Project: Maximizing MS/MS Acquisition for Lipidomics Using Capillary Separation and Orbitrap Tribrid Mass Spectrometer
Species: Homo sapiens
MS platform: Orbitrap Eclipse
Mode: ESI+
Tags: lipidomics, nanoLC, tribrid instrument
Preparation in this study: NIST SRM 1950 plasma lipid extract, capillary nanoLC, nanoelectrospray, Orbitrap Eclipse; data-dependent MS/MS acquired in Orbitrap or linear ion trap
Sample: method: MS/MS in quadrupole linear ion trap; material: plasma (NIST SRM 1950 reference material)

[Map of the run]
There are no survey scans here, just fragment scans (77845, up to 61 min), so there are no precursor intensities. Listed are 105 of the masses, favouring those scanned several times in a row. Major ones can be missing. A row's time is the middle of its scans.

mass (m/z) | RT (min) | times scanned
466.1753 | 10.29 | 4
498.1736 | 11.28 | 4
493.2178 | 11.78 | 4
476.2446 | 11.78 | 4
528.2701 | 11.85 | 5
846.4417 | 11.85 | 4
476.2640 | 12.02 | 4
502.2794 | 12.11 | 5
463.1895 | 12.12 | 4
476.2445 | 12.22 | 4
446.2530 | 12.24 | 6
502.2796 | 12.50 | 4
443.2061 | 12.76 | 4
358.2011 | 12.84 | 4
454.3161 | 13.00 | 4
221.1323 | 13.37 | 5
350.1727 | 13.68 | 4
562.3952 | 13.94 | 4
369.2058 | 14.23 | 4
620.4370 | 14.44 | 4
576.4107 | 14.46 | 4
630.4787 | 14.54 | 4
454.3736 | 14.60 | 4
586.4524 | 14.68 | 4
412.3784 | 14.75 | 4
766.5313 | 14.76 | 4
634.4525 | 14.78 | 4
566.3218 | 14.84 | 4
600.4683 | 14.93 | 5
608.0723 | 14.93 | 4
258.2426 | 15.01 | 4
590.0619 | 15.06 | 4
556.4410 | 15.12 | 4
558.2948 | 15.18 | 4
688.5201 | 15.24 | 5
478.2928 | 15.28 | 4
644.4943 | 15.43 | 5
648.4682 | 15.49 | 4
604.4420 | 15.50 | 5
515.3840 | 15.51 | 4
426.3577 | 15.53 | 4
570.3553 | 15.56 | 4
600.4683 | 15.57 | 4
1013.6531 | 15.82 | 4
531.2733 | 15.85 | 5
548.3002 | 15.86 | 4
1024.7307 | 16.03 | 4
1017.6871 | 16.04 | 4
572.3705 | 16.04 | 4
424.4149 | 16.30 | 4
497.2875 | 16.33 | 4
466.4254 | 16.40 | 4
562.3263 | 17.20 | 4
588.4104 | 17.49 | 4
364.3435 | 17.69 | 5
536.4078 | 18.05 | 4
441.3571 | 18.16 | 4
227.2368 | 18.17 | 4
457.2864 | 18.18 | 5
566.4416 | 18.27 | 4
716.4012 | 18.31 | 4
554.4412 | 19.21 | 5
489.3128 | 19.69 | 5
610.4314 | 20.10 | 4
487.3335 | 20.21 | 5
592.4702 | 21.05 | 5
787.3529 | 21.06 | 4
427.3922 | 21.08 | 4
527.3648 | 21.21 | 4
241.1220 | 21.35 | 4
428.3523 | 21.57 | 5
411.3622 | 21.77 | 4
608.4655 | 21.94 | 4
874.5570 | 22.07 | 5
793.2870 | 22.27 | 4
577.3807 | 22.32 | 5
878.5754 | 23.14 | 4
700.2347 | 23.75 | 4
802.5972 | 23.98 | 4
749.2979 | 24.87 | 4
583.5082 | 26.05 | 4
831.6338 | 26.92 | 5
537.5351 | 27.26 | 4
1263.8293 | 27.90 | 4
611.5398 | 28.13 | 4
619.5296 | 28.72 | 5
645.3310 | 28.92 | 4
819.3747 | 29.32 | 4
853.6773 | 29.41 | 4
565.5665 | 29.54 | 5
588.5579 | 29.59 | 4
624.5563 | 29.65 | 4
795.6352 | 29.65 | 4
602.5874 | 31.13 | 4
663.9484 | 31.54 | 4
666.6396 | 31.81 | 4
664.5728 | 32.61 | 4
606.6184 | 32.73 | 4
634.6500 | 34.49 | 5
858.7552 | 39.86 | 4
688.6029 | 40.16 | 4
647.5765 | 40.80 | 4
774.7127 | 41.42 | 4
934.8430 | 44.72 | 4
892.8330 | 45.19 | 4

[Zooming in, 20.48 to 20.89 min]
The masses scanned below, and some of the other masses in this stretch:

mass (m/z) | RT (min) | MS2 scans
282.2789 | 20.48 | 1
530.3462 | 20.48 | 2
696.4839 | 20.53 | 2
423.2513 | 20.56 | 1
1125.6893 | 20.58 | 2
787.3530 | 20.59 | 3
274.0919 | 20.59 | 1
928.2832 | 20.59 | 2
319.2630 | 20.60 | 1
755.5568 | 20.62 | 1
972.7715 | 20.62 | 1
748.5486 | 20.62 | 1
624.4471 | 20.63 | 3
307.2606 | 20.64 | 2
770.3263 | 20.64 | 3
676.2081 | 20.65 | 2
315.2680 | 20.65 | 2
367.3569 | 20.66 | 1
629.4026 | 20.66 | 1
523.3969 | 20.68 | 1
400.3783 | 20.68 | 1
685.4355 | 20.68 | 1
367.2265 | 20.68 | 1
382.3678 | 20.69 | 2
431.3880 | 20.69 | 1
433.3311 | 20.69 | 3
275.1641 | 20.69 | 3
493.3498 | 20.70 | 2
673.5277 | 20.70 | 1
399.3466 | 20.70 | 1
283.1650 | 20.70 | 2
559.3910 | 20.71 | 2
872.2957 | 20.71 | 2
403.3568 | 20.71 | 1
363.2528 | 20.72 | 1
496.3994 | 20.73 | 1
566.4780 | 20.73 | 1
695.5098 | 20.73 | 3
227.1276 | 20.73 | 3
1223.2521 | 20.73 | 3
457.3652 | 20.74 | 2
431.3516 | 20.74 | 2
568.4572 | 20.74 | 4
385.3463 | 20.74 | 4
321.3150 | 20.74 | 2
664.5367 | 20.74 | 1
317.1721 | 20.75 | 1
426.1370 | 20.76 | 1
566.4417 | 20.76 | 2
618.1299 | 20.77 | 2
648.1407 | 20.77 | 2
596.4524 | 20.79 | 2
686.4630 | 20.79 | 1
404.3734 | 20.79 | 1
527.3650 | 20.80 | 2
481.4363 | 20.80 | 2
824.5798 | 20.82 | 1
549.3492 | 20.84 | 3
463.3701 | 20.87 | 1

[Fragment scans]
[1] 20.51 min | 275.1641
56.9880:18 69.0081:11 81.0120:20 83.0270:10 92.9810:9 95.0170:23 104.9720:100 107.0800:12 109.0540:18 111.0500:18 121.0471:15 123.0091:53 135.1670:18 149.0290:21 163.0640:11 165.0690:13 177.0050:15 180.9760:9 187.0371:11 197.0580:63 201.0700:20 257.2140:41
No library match. No confident formula.

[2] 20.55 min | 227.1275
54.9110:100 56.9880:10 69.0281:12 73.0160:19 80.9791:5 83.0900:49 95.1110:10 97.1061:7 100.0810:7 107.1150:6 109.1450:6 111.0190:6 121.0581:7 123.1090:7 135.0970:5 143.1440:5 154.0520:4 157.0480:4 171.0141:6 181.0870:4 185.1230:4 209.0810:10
Composition C12H19O4+; not identified further. This scan alone may not settle the call. Some main peaks are unassigned, so the spectrum may be mixed.

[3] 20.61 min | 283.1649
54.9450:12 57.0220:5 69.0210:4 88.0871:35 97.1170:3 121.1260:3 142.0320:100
Tentative composition C14H23N2O4+. This scan alone may not settle the call. Some main peaks are unassigned, so the spectrum may be mixed.

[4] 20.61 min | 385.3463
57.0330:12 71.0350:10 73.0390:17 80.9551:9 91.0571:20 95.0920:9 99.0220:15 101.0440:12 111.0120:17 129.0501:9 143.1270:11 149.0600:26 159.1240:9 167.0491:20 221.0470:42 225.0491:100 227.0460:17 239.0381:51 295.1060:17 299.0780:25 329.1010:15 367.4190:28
Tentative composition C27H45O+. Some main peaks are unassigned, so the spectrum may be mixed.

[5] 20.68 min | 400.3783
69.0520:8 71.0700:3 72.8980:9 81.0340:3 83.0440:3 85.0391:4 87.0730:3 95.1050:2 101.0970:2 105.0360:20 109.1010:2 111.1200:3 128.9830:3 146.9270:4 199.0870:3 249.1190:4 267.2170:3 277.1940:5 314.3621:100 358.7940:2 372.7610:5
Tentative composition C24H50NO3+.

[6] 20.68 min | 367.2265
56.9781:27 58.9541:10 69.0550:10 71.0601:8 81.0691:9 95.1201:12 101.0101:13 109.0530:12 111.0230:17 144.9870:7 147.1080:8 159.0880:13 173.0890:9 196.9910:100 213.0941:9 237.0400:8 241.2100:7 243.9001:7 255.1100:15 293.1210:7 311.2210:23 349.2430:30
Tentative composition C24H31O3+.

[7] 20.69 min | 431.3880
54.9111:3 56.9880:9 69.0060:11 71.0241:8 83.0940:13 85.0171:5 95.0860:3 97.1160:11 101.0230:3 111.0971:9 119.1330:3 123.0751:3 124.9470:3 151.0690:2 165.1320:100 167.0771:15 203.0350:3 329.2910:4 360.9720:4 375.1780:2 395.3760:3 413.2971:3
Composition C29H51O2+; not identified further. This scan alone may not settle the call. Some main peaks are unassigned, so the spectrum may be mixed.

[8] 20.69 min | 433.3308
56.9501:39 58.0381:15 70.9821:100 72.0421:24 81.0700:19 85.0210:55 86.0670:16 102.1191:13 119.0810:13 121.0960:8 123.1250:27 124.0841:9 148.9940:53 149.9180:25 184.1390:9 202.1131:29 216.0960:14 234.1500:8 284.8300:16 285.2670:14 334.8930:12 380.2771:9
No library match. No confident formula.

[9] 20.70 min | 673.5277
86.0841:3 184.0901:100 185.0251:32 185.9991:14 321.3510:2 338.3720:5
Composition C37H74N2O6P+; not identified further. This scan alone may not settle the call.

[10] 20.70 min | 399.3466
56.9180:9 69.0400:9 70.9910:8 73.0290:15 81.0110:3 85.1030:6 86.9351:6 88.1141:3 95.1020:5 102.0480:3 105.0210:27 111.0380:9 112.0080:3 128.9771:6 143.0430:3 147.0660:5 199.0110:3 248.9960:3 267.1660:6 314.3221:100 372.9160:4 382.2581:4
Tentative composition C24H47O4+. Some main peaks are unassigned, so the spectrum may be mixed.

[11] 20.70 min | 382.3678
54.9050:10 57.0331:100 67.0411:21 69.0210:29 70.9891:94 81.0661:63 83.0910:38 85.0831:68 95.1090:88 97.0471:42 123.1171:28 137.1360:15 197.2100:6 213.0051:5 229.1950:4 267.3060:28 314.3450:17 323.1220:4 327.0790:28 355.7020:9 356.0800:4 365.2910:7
Tentative composition C24H48NO2+. Some main peaks are unassigned, so the spectrum may be mixed.

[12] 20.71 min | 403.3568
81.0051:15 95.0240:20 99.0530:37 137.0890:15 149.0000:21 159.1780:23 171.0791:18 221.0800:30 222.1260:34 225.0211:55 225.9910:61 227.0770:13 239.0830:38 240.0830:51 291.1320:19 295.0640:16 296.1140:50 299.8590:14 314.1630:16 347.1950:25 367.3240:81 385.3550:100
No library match. No confident formula.

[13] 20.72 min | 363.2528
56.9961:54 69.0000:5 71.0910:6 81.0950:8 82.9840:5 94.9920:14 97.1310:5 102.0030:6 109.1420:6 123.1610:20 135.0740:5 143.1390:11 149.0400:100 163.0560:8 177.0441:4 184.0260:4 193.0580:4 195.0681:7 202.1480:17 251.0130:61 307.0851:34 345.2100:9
Tentative composition C22H35O4+.

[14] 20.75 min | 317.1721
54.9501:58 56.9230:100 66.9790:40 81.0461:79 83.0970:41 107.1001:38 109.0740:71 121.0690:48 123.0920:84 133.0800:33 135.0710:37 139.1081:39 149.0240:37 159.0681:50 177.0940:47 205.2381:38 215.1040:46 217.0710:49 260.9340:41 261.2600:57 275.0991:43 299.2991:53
Tentative composition C17H26NaO4+. This ion alone may not settle the call.

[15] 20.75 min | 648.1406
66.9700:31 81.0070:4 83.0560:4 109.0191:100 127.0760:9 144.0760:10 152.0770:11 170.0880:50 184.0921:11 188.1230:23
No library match. No confident formula.

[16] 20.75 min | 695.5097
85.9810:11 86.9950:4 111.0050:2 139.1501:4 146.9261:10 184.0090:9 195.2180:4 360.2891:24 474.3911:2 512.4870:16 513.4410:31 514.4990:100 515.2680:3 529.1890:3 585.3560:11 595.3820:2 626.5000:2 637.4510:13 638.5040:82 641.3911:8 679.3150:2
C37H73N2NaO6P+; most likely C37H73N2O6P as [M+Na]+. No structure assigned. Likely class: Sphingolipids. This scan alone may not settle the call.
Peaks: m/z 360.2891 C23H38NO2+

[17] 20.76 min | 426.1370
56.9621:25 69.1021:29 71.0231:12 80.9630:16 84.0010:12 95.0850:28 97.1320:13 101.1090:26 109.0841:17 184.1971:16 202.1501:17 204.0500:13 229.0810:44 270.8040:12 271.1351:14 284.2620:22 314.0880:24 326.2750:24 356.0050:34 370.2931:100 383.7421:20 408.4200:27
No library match. No confident formula.

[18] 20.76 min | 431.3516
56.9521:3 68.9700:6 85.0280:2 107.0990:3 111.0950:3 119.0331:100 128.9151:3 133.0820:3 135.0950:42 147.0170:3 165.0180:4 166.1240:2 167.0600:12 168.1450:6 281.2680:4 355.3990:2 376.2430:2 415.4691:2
Composition C28H47O3+; not identified further. This scan alone may not settle the call. Some main peaks are unassigned, so the spectrum may be mixed.

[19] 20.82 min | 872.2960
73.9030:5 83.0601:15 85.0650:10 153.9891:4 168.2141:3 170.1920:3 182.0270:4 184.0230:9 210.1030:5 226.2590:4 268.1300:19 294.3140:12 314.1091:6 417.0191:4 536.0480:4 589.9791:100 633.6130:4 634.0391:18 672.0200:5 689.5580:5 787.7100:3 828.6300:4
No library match. No confident formula.

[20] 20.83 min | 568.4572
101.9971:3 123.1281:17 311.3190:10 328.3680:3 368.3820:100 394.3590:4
Tentative composition C33H62NO6+. This scan alone may not settle the call. Some main peaks are unassigned, so the spectrum may be mixed.

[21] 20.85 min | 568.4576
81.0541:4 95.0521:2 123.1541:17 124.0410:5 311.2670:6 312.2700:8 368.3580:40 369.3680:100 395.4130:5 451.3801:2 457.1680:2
Tentative composition C33H62NO6+. This scan alone may not settle the call. Some main peaks are unassigned, so the spectrum may be mixed.

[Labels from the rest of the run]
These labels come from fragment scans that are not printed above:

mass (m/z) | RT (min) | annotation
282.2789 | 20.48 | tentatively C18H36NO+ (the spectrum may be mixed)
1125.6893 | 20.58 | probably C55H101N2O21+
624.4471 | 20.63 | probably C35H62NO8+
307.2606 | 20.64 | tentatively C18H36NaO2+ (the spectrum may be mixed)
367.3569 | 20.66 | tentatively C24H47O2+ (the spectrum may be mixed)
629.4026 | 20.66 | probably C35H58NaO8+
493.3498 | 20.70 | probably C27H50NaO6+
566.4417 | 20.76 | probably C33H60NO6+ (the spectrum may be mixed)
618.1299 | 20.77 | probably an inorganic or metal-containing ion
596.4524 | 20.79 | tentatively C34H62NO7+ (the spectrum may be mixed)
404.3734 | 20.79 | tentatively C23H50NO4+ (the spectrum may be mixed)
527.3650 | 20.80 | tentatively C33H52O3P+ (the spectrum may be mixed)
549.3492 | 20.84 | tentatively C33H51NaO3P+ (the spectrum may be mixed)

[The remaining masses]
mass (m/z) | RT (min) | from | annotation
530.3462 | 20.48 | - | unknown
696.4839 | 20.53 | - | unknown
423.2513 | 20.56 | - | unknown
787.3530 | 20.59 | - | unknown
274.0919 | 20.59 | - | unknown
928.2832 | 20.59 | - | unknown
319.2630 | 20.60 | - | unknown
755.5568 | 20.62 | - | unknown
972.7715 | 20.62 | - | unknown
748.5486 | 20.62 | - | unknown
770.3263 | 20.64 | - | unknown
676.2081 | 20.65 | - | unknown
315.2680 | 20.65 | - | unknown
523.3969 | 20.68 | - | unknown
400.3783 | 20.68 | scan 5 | tentatively C24H50NO3+
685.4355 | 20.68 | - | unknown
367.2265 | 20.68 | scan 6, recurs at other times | tentatively C24H31O3+ (perhaps background, or a peak's tail)
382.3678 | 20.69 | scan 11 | tentatively C24H48NO2+ (the spectrum may be mixed)
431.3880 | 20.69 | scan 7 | probably C29H51O2+ (the spectrum may be mixed)
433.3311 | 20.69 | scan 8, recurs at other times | unknown (perhaps background, or a peak's tail)
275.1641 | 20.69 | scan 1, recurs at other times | unknown (perhaps background, or a peak's tail)
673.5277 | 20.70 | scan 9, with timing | probably [M+H]+ of the molecule that gives 695.5098 (C37H73N2O6P)
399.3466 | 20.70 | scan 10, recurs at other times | tentatively C24H47O4+ (the spectrum may be mixed) (perhaps background, or a peak's tail)
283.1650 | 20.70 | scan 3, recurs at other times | tentatively C14H23N2O4+ (the spectrum may be mixed) (perhaps background, or a peak's tail)
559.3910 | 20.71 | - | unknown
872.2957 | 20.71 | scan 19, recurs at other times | unknown (perhaps background, or a peak's tail)
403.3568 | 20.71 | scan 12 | unknown
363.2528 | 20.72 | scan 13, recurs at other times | tentatively C22H35O4+ (perhaps background, or a peak's tail)
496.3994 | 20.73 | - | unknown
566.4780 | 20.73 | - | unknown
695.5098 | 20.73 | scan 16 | probably C37H73N2O6P [M+Na]+
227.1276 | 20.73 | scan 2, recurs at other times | probably C12H19O4+ (the spectrum may be mixed) (perhaps background, or a peak's tail)
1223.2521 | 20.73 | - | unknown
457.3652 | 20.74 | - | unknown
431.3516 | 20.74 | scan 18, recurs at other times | probably C28H47O3+ (the spectrum may be mixed) (perhaps background, or a peak's tail)
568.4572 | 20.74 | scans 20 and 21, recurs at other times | tentatively C33H62NO6+ (the spectrum may be mixed) (perhaps background, or a peak's tail)
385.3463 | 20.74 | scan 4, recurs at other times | tentatively C27H45O+ (the spectrum may be mixed) (perhaps background, or a peak's tail)
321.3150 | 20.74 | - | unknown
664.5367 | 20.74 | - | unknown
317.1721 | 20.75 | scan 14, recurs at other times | tentatively C17H26NaO4+ (perhaps background, or a peak's tail)
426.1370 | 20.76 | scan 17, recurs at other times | unknown (perhaps background, or a peak's tail)
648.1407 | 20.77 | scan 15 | unknown
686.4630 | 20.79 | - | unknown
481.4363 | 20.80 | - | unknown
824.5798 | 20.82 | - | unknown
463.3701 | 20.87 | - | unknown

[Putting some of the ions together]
- At 20.73 min, 2 masses probably come from one molecule, C37H73N2O6P: 695.5098 [M+Na]+ and 673.5277 [M+H]+.